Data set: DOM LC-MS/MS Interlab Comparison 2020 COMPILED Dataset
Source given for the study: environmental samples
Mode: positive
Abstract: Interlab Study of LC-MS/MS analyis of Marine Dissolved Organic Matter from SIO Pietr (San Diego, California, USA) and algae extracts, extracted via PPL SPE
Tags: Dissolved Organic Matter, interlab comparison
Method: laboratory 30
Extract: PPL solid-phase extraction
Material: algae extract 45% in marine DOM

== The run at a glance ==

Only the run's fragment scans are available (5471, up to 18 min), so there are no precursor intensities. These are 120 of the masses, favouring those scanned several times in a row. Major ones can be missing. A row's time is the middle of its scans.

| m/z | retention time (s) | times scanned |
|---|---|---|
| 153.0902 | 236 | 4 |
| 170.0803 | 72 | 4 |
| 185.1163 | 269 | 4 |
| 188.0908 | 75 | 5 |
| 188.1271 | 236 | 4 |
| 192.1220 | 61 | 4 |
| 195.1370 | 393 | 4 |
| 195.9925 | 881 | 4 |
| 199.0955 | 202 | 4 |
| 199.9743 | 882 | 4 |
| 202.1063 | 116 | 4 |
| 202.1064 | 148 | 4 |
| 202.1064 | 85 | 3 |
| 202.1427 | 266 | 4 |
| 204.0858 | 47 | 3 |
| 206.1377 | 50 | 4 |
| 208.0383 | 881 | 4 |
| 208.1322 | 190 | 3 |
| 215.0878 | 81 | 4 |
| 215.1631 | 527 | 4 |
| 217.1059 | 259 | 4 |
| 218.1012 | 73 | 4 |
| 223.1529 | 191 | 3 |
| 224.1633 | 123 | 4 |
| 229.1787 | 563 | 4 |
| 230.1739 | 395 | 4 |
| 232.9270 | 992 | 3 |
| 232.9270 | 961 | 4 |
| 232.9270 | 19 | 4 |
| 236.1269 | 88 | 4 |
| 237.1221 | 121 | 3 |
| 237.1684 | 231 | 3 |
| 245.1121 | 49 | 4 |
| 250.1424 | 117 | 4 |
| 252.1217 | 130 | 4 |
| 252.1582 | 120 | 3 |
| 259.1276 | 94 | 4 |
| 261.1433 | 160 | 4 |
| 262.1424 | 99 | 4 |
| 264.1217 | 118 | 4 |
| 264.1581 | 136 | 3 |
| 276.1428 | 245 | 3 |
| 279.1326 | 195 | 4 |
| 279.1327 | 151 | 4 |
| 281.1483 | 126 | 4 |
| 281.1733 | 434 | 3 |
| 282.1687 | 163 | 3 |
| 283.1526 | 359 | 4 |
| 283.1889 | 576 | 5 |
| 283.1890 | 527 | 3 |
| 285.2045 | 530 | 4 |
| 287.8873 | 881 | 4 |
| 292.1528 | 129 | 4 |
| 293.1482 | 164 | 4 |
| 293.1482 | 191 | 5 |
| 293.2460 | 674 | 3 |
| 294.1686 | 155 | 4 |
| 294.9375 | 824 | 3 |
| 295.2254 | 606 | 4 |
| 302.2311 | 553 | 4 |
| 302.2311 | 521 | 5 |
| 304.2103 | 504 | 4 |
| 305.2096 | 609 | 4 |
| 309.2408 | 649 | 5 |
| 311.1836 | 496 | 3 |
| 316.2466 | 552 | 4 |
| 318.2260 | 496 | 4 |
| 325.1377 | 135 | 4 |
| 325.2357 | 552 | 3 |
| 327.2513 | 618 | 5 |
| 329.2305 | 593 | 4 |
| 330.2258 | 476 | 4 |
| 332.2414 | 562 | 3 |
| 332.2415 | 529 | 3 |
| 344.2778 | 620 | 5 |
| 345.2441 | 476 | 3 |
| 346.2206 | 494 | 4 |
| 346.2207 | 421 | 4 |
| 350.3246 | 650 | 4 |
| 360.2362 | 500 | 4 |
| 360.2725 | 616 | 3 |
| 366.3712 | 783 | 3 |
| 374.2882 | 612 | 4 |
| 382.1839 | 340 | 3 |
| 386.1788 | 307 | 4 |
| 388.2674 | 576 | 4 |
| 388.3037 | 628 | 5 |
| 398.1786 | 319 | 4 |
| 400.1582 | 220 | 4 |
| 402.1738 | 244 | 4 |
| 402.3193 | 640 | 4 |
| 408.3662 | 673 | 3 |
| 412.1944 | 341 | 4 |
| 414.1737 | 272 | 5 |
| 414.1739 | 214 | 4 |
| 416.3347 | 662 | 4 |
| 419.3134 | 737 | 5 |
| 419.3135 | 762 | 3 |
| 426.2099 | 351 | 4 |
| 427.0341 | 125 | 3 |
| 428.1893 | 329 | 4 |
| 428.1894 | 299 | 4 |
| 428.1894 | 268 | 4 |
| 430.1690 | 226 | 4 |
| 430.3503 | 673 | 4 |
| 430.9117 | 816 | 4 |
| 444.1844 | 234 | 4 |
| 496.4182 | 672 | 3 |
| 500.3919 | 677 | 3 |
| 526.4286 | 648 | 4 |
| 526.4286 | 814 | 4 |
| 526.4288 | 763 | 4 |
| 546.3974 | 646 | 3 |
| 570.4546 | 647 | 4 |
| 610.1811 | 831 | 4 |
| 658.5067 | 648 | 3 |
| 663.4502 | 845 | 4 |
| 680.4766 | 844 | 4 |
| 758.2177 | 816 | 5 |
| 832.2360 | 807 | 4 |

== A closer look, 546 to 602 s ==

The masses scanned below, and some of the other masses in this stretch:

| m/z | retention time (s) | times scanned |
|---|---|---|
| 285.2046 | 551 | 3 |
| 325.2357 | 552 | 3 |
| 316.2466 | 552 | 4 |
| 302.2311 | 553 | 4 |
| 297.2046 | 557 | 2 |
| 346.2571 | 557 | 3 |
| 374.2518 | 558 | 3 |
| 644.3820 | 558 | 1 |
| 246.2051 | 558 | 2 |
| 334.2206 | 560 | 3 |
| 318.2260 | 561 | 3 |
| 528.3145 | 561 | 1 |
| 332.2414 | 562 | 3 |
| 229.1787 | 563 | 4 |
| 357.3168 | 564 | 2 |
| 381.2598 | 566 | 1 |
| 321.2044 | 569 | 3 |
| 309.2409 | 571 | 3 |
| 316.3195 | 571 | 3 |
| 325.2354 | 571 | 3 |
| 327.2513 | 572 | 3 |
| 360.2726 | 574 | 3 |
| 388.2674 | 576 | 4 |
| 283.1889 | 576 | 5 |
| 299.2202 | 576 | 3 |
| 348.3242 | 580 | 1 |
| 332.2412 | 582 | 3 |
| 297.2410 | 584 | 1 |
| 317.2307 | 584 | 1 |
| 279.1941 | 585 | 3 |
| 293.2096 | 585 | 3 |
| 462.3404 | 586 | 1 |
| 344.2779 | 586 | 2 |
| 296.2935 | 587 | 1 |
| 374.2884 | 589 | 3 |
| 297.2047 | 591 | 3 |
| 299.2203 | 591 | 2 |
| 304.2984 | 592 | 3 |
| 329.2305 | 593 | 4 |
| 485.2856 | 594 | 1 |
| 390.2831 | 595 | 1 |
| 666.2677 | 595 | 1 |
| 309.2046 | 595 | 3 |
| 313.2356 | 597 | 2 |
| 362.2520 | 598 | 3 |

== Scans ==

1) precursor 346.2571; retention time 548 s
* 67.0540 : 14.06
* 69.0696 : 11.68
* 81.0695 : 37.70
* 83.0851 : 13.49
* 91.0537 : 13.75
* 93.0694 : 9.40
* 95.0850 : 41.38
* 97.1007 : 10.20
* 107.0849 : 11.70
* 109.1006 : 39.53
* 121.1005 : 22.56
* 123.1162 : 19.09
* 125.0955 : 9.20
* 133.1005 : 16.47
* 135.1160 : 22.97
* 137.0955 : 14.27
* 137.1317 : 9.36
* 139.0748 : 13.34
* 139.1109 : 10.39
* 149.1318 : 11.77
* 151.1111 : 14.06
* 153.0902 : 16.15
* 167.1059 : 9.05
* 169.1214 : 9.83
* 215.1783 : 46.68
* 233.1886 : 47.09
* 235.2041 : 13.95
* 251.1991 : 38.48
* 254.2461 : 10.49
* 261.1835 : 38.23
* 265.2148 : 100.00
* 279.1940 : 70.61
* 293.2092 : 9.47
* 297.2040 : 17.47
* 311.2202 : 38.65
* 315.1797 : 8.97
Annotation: Composition C18H36NO5+; not identified further. Estimated probability 1.00.
Peaks: 67.0540 = C5H7+ | 69.0696 = C5H9+ | 81.0695 = C6H9+ | 83.0851 = C6H11+ | 91.0537 = C7H7+ | 93.0694 = C7H9+ | 95.0850 = C7H11+ | 97.1007 = C7H13+ | 107.0849 = C8H11+ | 109.1006 = C8H13+ | 121.1005 = C9H13+ | 123.1162 = C9H15+ | 125.0955 = C8H13O+ | 133.1005 = C10H13+ | 135.1160 = C10H15+ | 137.0955 = C9H13O+ | 137.1317 = C10H17+ | 139.0748 = C8H11O2+ | 139.1109 = C9H15O+ | 149.1318 = C11H17+ | 151.1111 = C10H15O+ | 153.0902 = C9H13O2+ | 167.1059 = C10H15O2+ | 169.1214 = C10H17O2+ | 215.1783 = C16H23+ | 233.1886 = C16H25O+ | 235.2041 = C16H27O+ | 251.1991 = C16H27O2+ | 254.2461 = C16H32NO+ | 261.1835 = C17H25O2+ | 265.2148 = C17H29O2+ | 279.1940 = C17H27O3+ | 293.2092 = C18H29O3+ | 297.2040 = C17H29O4+ | 311.2202 = C18H31O4+

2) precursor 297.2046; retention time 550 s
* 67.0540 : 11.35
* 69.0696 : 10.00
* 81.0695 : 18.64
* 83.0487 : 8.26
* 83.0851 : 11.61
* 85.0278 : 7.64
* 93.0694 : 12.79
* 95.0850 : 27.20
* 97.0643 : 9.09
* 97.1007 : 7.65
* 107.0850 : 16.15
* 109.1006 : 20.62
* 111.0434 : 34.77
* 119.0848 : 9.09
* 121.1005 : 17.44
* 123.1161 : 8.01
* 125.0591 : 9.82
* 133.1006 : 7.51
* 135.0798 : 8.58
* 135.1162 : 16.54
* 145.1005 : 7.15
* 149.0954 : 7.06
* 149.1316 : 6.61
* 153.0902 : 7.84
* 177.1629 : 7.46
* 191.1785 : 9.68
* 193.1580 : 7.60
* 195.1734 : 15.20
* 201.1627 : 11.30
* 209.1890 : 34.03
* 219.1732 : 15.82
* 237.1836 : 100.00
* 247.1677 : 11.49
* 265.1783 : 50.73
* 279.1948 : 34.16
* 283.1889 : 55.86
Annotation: Composition C17H29O4+; not identified further. Estimated probability 0.97.
Peaks: 67.0540 = C5H7+ | 69.0696 = C5H9+ | 81.0695 = C6H9+ | 83.0487 = C5H7O+ | 83.0851 = C6H11+ | 85.0278 = C4H5O2+ | 93.0694 = C7H9+ | 95.0850 = C7H11+ | 97.0643 = C6H9O+ | 97.1007 = C7H13+ | 107.0850 = C8H11+ | 109.1006 = C8H13+ | 111.0434 = C6H7O2+ | 119.0848 = C9H11+ | 121.1005 = C9H13+ | 123.1161 = C9H15+ | 125.0591 = C7H9O2+ | 133.1006 = C10H13+ | 135.0798 = C9H11O+ | 135.1162 = C10H15+ | 145.1005 = C11H13+ | 149.0954 = C10H13O+ | 149.1316 = C11H17+ | 153.0902 = C9H13O2+ | 177.1629 = C13H21+ | 191.1785 = C14H23+ | 193.1580 = C13H21O+ | 195.1734 = C13H23O+ | 201.1627 = C15H21+ | 209.1890 = C14H25O+ | 219.1732 = C15H23O+ | 237.1836 = C15H25O2+ | 247.1677 = C16H23O2+ | 265.1783 = C16H25O3+ | 279.1948 = C17H27O3+ | 283.1889 = C16H27O4+

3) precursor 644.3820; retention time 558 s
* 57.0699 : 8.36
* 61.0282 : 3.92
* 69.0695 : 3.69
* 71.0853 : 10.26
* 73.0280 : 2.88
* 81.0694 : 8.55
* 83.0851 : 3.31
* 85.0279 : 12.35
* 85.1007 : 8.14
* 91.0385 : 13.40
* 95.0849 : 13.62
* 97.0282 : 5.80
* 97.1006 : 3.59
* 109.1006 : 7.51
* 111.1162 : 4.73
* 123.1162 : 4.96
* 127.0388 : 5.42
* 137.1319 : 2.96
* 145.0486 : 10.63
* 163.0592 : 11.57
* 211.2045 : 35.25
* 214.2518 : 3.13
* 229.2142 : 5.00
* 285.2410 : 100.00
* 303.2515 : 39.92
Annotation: Tentative composition C29H58NO14+.
Peaks: 57.0699 = C4H9+ | 71.0853 = C5H11+ | 81.0694 = C6H9+ | 85.0279 = C4H5O2+ | 85.1007 = C6H13+ | 91.0385 = C3H7O3+ | 95.0849 = C7H11+ | 97.0282 = C5H5O2+ | 109.1006 = C8H13+ | 111.1162 = C8H15+ | 123.1162 = C9H15+ | 127.0388 = C6H7O3+ | 145.0486 = C6H9O4+ | 163.0592 = C6H11O5+ | 211.2045 = C14H27O+ | 229.2142 = C14H29O2+ | 285.2410 = C17H33O3+ | 303.2515 = C17H35O4+

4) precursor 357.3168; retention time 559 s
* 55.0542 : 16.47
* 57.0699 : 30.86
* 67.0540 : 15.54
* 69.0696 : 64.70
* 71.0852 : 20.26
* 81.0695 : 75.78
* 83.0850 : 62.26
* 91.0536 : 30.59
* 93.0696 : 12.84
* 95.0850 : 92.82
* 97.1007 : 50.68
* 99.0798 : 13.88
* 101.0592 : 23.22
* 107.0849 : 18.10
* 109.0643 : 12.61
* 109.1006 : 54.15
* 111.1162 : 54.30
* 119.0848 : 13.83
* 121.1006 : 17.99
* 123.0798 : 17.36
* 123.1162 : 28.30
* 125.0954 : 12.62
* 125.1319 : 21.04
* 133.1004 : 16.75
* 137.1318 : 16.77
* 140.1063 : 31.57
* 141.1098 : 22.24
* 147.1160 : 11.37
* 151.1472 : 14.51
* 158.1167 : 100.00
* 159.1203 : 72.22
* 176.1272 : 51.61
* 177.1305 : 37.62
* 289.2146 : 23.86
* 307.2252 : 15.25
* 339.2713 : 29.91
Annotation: Small ions: 151.1472 C11H19+, 147.1160 C11H15+, 140.1063 C8H14NO+, 137.1318 C10H17+, 133.1004 C10H13+, 125.1319 C9H17+, 125.0954 C8H13O+, 123.1162 C9H15+, 123.0798 C8H11O+, 121.1006 C9H13+, 119.0848 C9H11+, 111.1162 C8H15+, 109.1006 C8H13+, 109.0643 C7H9O+, 107.0849 C8H11+, 101.0592 C5H9O2+, 99.0798 C6H11O+, 97.1007 C7H13+, 95.0850 C7H11+, 93.0696 C7H9+, 91.0536 C7H7+, 83.0850 C6H11+, 81.0695 C6H9+, 71.0852 C5H11+, 69.0696 C5H9+, 67.0540 C5H7+, 57.0699 C4H9+, 55.0542 C4H7+.

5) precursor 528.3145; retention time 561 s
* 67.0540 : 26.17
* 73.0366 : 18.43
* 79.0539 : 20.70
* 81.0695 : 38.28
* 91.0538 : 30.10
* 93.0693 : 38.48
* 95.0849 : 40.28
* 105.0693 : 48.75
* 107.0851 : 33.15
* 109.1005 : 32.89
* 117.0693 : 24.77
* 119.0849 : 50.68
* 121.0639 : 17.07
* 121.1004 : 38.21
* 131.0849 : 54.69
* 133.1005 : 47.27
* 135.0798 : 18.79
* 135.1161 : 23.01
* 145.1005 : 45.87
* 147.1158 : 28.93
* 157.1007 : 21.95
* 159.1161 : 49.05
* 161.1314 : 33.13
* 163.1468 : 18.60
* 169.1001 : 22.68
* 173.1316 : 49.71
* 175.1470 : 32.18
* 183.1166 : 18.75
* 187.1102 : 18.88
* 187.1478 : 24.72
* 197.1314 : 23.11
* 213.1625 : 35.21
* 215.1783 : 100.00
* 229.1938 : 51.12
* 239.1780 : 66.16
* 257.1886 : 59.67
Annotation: Tentative composition C27H46NO9+. Estimated probability 0.60.
Peaks: 67.0540 = C5H7+ | 79.0539 = C6H7+ | 81.0695 = C6H9+ | 91.0538 = C7H7+ | 93.0693 = C7H9+ | 95.0849 = C7H11+ | 105.0693 = C8H9+ | 107.0851 = C8H11+ | 109.1005 = C8H13+ | 117.0693 = C9H9+ | 119.0849 = C9H11+ | 121.0639 = C8H9O+ | 121.1004 = C9H13+ | 131.0849 = C10H11+ | 133.1005 = C10H13+ | 135.0798 = C9H11O+ | 135.1161 = C10H15+ | 145.1005 = C11H13+ | 147.1158 = C11H15+ | 157.1007 = C12H13+ | 159.1161 = C12H15+ | 161.1314 = C12H17+ | 163.1468 = C12H19+ | 169.1001 = C13H13+ | 173.1316 = C13H17+ | 175.1470 = C13H19+ | 183.1166 = C14H15+ | 187.1102 = C13H15O+ | 187.1478 = C14H19+ | 197.1314 = C15H17+ | 213.1625 = C16H21+ | 215.1783 = C16H23+ | 229.1938 = C17H25+ | 239.1780 = C18H23+ | 257.1886 = C18H25O+

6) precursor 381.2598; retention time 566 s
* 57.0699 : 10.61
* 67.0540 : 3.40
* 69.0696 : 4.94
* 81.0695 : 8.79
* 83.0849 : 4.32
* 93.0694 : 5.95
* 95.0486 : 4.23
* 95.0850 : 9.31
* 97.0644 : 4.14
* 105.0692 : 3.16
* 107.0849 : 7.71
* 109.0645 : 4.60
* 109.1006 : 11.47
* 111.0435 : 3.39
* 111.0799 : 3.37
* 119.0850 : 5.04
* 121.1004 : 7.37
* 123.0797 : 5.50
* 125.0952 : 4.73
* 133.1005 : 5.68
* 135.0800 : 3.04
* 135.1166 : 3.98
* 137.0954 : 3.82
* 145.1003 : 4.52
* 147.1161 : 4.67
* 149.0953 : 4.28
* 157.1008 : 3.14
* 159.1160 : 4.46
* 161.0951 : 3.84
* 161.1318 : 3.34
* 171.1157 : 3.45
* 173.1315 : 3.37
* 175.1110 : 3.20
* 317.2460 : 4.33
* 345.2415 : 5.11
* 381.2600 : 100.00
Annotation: Small ions: 173.1315 C13H17+, 171.1157 C13H15+, 161.1318 C12H17+, 159.1160 C12H15+, 157.1008 C12H13+, 149.0953 C10H13O+, 147.1161 C11H15+, 145.1003 C11H13+, 137.0954 C9H13O+, 135.0800 C9H11O+, 133.1005 C10H13+, 125.0952 C8H13O+, 123.0797 C8H11O+, 121.1004 C9H13+, 119.0850 C9H11+, 111.0799 C7H11O+, 111.0435 C6H7O2+, 109.1006 C8H13+, 109.0645 C7H9O+, 107.0849 C8H11+, 105.0692 C8H9+, 97.0644 C6H9O+, 95.0850 C7H11+, 95.0486 C6H7O+, 93.0694 C7H9+, 83.0849 C6H11+, 81.0695 C6H9+, 69.0696 C5H9+, 67.0540 C5H7+, 57.0699 C4H9+.

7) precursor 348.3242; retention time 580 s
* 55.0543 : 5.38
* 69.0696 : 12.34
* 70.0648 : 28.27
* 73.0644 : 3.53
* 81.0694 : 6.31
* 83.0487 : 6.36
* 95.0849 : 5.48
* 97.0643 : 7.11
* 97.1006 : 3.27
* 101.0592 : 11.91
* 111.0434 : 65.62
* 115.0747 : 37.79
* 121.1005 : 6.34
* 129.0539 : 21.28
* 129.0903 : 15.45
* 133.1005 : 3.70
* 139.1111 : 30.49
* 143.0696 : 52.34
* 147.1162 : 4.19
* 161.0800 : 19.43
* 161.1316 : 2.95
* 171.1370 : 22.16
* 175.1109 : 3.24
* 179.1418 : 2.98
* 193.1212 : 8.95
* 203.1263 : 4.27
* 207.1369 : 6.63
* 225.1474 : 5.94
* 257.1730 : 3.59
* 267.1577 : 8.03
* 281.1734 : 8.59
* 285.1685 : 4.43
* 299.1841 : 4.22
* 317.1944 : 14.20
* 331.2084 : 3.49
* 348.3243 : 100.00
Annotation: Tentative composition C23H42NO+. This scan alone may not settle the call. Some main peaks are unassigned, so the spectrum may be mixed.

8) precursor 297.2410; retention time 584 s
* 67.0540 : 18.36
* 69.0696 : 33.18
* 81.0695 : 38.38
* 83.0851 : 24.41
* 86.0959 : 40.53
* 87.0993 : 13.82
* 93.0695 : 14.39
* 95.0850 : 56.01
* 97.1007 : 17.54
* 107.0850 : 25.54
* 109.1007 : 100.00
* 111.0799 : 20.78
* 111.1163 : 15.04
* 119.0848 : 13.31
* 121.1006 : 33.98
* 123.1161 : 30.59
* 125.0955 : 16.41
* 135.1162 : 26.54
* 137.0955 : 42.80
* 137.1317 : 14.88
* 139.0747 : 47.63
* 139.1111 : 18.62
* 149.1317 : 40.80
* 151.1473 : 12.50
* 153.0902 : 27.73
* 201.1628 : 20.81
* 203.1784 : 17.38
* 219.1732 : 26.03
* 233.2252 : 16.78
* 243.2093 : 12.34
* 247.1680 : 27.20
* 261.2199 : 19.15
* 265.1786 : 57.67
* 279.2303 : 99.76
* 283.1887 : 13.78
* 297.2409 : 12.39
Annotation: Mass differences fit H2O to 279.2303, 2 H2O to 261.2199, 3 H2O to 243.2093, CH2O2 + H2O to 233.2252. Small ions: 153.0902 C9H13O2+, 151.1473 C11H19+, 149.1317 C11H17+, 139.1111 C9H15O+, 139.0747 C8H11O2+, 137.1317 C10H17+, 137.0955 C9H13O+, 135.1162 C10H15+, 125.0955 C8H13O+, 123.1161 C9H15+, 121.1006 C9H13+, 111.1163 C8H15+, 111.0799 C7H11O+, 109.1007 C8H13+, 107.0850 C8H11+, 97.1007 C7H13+, 95.0850 C7H11+, 93.0695 C7H9+, 86.0959 C5H12N+, 83.0851 C6H11+, 81.0695 C6H9+, 69.0696 C5H9+, 67.0540 C5H7+.

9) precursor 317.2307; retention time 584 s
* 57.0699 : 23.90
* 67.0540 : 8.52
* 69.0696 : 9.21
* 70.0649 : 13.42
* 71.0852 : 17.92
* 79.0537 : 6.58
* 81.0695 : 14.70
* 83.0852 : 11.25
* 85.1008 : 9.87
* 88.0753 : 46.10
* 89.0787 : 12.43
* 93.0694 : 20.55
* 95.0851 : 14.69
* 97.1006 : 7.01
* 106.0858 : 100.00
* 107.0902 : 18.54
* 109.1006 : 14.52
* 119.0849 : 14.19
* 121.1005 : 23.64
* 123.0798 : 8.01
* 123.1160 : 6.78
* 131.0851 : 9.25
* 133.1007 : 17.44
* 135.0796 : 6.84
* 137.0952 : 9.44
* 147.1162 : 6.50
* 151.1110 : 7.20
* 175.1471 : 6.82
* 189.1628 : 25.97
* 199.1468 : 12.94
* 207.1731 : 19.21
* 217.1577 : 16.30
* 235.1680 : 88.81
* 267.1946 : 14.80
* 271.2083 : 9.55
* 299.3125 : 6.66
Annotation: Small ions: 147.1162 C11H15+, 133.1007 C10H13+, 131.0851 C10H11+, 123.1160 C9H15+, 121.1005 C9H13+, 119.0849 C9H11+, 109.1006 C8H13+, 106.0858 C4H12NO2+, 97.1006 C7H13+, 95.0851 C7H11+, 93.0694 C7H9+, 88.0753 C4H10NO+, 85.1008 C6H13+, 83.0852 C6H11+, 81.0695 C6H9+, 79.0537 C6H7+, 71.0852 C5H11+, 70.0649 C4H8N+, 69.0696 C5H9+, 67.0540 C5H7+, 57.0699 C4H9+.

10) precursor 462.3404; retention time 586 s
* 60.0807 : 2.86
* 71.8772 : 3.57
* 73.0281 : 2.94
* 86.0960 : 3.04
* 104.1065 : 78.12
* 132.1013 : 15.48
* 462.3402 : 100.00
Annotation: [M+H]+ of C24H47NO7; a weak lead is LDGCC 14:0, CCCCCCCCCCCCCC(=O)OCC(O)COC(OCC[N+](C)(C)C)C(=O)[O-] or something close to it. Estimated probability 0.63.
Peaks: 104.1065 = C5H14NO+ | 132.1013 = C6H14NO2+ | 462.3402 = C24H48NO7+ (precursor)

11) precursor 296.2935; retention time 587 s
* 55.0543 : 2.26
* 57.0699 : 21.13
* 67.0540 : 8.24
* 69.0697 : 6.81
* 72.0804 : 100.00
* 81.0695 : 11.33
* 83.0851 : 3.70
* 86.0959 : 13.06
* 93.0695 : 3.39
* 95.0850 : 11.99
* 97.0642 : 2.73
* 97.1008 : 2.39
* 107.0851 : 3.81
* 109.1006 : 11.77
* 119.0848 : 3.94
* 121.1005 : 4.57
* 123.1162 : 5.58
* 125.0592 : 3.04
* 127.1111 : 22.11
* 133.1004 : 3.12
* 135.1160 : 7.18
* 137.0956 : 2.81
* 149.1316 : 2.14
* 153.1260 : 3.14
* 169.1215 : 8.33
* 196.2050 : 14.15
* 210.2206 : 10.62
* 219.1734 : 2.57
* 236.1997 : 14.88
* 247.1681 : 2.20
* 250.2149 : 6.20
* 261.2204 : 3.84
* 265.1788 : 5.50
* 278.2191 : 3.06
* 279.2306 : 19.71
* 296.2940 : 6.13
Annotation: Ion C19H38NO+, likely [M+H]+ of C19H37NO; structure open. Estimated probability 0.84.
Peaks: 57.0699 = C4H9+ | 67.0540 = C5H7+ | 69.0697 = C5H9+ | 72.0804 = C4H10N+ | 81.0695 = C6H9+ | 86.0959 = C5H12N+ | 95.0850 = C7H11+ | 109.1006 = C8H13+ | 121.1005 = C9H13+ | 123.1162 = C9H15+ | 127.1111 = C8H15O+ | 135.1160 = C10H15+ | 196.2050 = C13H26N+ | 210.2206 = C14H28N+ | 296.2940 = C19H38NO+ (precursor)

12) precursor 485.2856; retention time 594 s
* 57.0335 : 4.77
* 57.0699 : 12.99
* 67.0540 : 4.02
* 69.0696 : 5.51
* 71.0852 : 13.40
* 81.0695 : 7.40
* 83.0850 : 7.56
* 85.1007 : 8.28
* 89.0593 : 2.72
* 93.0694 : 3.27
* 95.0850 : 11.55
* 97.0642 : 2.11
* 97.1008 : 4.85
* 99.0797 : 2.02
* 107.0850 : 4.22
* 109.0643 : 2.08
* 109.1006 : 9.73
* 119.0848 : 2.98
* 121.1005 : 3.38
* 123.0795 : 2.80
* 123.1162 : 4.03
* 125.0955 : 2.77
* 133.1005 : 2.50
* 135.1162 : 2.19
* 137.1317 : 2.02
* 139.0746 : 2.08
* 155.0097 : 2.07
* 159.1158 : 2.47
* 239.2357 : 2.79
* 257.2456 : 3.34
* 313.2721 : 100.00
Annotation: Likely the lipid LPG 16:0 (C22H45O9P, [M+H]+). Estimated probability 0.80.
Peaks: 57.0335 = C3H5O+ | 57.0699 = C4H9+ | 67.0540 = C5H7+ | 69.0696 = C5H9+ | 71.0852 = C5H11+ | 81.0695 = C6H9+ | 83.0850 = C6H11+ | 85.1007 = C6H13+ | 95.0850 = C7H11+ | 97.1008 = C7H13+ | 107.0850 = C8H11+ | 109.1006 = C8H13+ | 123.1162 = C9H15+ | 313.2721 = C19H37O3+

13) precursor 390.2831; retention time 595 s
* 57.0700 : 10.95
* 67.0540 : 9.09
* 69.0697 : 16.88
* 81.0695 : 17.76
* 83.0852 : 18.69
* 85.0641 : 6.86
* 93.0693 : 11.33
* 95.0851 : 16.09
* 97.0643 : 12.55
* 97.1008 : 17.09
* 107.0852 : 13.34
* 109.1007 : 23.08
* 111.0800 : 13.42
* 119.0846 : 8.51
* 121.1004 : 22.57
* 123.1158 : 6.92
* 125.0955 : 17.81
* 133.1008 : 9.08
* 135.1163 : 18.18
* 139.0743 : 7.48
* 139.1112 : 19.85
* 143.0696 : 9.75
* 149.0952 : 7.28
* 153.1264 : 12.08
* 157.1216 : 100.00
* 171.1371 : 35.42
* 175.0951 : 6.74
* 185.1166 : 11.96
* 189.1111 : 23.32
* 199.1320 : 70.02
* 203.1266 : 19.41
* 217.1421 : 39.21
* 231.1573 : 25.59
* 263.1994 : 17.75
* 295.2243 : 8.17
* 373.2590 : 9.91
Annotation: Ion C20H40NO6+, likely [M+NH4]+ of C20H36O6; structure open. Estimated probability 0.94.
Peaks: 57.0700 = C4H9+ | 67.0540 = C5H7+ | 69.0697 = C5H9+ | 81.0695 = C6H9+ | 83.0852 = C6H11+ | 85.0641 = C5H9O+ | 93.0693 = C7H9+ | 95.0851 = C7H11+ | 97.0643 = C6H9O+ | 97.1008 = C7H13+ | 107.0852 = C8H11+ | 109.1007 = C8H13+ | 111.0800 = C7H11O+ | 119.0846 = C9H11+ | 121.1004 = C9H13+ | 123.1158 = C9H15+ | 125.0955 = C8H13O+ | 133.1008 = C10H13+ | 135.1163 = C10H15+ | 139.0743 = C8H11O2+ | 139.1112 = C9H15O+ | 143.0696 = C7H11O3+ | 149.0952 = C10H13O+ | 153.1264 = C10H17O+ | 157.1216 = C9H17O2+ | 171.1371 = C10H19O2+ | 175.0951 = C8H15O4+ | 185.1166 = C10H17O3+ | 189.1111 = C9H17O4+ | 199.1320 = C11H19O3+ | 203.1266 = C10H19O4+ | 217.1421 = C11H21O4+ | 231.1573 = C12H23O4+ | 263.1994 = C17H27O2+ | 295.2243 = C18H31O3+

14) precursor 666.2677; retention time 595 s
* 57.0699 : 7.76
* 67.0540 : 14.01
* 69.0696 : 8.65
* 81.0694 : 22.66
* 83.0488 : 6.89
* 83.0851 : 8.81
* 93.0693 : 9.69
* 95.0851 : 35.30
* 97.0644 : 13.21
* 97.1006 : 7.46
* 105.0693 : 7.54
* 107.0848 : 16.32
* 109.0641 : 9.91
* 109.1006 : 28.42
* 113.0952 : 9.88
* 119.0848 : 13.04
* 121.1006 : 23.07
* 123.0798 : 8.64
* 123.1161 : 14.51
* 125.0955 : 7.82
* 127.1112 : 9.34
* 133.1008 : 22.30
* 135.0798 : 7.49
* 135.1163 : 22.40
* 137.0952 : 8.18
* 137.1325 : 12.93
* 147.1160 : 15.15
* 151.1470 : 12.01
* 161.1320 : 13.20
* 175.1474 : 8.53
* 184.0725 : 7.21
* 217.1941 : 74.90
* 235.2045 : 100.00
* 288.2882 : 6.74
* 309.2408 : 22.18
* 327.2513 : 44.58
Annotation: Small ions: 161.1320 C12H17+, 151.1470 C11H19+, 147.1160 C11H15+, 137.0952 C9H13O+, 135.1163 C10H15+, 135.0798 C9H11O+, 133.1008 C10H13+, 127.1112 C8H15O+, 125.0955 C8H13O+, 123.1161 C9H15+, 123.0798 C8H11O+, 121.1006 C9H13+, 119.0848 C9H11+, 113.0952 C7H13O+, 109.1006 C8H13+, 109.0641 C7H9O+, 107.0848 C8H11+, 105.0693 C8H9+, 97.1006 C7H13+, 97.0644 C6H9O+, 95.0851 C7H11+, 93.0693 C7H9+, 83.0851 C6H11+, 83.0488 C5H7O+, 81.0694 C6H9+, 69.0696 C5H9+, 67.0540 C5H7+, 57.0699 C4H9+. Ranked ion formulas (unconfirmed): C27H44N3O16+ 0.14.

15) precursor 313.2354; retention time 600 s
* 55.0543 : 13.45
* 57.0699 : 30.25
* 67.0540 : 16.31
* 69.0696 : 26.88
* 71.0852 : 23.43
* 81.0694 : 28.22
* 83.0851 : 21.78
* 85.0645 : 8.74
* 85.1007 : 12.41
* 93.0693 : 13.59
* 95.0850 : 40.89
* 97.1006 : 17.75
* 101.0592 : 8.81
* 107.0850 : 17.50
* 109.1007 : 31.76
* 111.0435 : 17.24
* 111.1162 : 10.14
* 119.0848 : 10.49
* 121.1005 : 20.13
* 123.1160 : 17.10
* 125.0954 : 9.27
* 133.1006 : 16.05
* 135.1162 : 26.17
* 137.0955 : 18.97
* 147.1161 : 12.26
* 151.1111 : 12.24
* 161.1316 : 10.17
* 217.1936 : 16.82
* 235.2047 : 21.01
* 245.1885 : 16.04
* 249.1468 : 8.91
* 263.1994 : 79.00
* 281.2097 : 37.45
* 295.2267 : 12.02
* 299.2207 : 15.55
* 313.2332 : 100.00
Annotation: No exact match. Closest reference: Acaranoic acid, CCCCCCCCCCC1CC(C(=O)O)C(C)C(=O)O1 ([M+H]+ 299.2217), shifted by +14.0157 (+CH2). Likely C18H32O4, observed as [M+H]+. The link is tentative.
Peaks: 55.0543 = C4H7+ | 57.0699 = C4H9+ | 67.0540 = C5H7+ | 69.0696 = C5H9+ | 71.0852 = C5H11+ | 81.0694 = C6H9+ | 83.0851 = C6H11+ | 85.1007 = C6H13+ | 93.0693 = C7H9+ | 95.0850 = C7H11+ | 97.1006 = C7H13+ | 107.0850 = C8H11+ | 109.1007 = C8H13+ | 111.1162 = C8H15+ | 119.0848 = C9H11+ | 121.1005 = C9H13+ | 123.1160 = C9H15+ | 125.0954 = C8H13O+ | 133.1006 = C10H13+ | 135.1162 = C10H15+ | 137.0955 = C9H13O+ | 147.1161 = C11H15+ | 151.1111 = C10H15O+ | 161.1316 = C12H17+ | 217.1936 = C16H25+ | 235.2047 = C16H27O+ | 245.1885 = C17H25O+ | 263.1994 = C17H27O2+ | 281.2097 = C17H29O3+ | 313.2332 = C18H33O4+ (precursor)

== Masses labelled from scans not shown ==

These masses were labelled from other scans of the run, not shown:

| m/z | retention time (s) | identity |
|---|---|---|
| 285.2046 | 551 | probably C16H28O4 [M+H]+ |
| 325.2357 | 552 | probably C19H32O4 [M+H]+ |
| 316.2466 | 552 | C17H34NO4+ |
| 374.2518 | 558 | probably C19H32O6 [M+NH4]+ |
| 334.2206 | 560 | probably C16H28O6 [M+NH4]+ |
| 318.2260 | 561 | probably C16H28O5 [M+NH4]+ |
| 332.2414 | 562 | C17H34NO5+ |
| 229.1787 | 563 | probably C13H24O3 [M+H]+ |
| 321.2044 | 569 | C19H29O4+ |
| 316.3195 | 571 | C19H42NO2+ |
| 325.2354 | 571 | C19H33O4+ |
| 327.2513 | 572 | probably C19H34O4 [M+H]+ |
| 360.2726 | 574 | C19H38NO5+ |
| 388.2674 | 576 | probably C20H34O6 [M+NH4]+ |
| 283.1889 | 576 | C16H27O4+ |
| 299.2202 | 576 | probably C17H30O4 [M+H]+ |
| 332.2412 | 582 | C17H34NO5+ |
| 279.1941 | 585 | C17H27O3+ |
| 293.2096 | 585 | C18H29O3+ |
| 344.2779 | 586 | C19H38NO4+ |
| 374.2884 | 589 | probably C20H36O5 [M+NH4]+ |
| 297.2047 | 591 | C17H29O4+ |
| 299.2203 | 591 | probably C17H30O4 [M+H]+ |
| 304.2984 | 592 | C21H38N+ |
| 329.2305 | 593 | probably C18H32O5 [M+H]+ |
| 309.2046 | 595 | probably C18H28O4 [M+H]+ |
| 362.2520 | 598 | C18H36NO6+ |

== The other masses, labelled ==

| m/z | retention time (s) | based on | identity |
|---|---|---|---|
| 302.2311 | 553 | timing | probably [M+NH4]+ of the molecule that gives 285.2046 (C16H28O4) |
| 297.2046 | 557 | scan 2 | C17H29O4+ |
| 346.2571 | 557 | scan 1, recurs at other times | C18H36NO5+ (perhaps background, or a peak's tail) |
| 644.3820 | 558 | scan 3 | tentatively C29H58NO14+ |
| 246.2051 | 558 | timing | probably [M+NH4]+ of the molecule that gives 229.1787 (C13H24O3) |
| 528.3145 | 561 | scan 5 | tentatively C27H46NO9+ |
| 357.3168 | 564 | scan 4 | unknown |
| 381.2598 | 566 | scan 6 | unknown |
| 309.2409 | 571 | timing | probably [M+H-H2O]+ of the molecule that gives 327.2513 (C19H34O4) |
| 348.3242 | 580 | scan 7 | tentatively C23H42NO+ (the spectrum may be mixed) |
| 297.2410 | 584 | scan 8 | unknown |
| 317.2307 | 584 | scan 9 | unknown |
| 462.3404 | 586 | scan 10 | tentatively LDGCC 14:0 or an isomer, C24H47NO7 [M+H]+ |
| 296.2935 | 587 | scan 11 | probably C19H37NO [M+H]+ |
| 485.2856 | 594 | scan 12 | likely LPG 16:0, C22H45O9P [M+H]+ |
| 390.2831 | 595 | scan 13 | probably C20H36O6 [M+NH4]+ |
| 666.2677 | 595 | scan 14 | unknown |
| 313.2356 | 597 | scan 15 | probably C18H32O4 [M+H]+ |

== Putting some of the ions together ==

- At 551 s, 2 masses probably come from one molecule, C16H28O4: 285.2046 [M+H]+ and 302.2311 [M+NH4]+.
- At 563 s, 2 masses probably come from one molecule, C13H24O3: 229.1787 [M+H]+ and 246.2051 [M+NH4]+.
- At 572 s, 2 masses probably come from one molecule, C19H34O4: 327.2513 [M+H]+ and 309.2409 [M+H-H2O]+.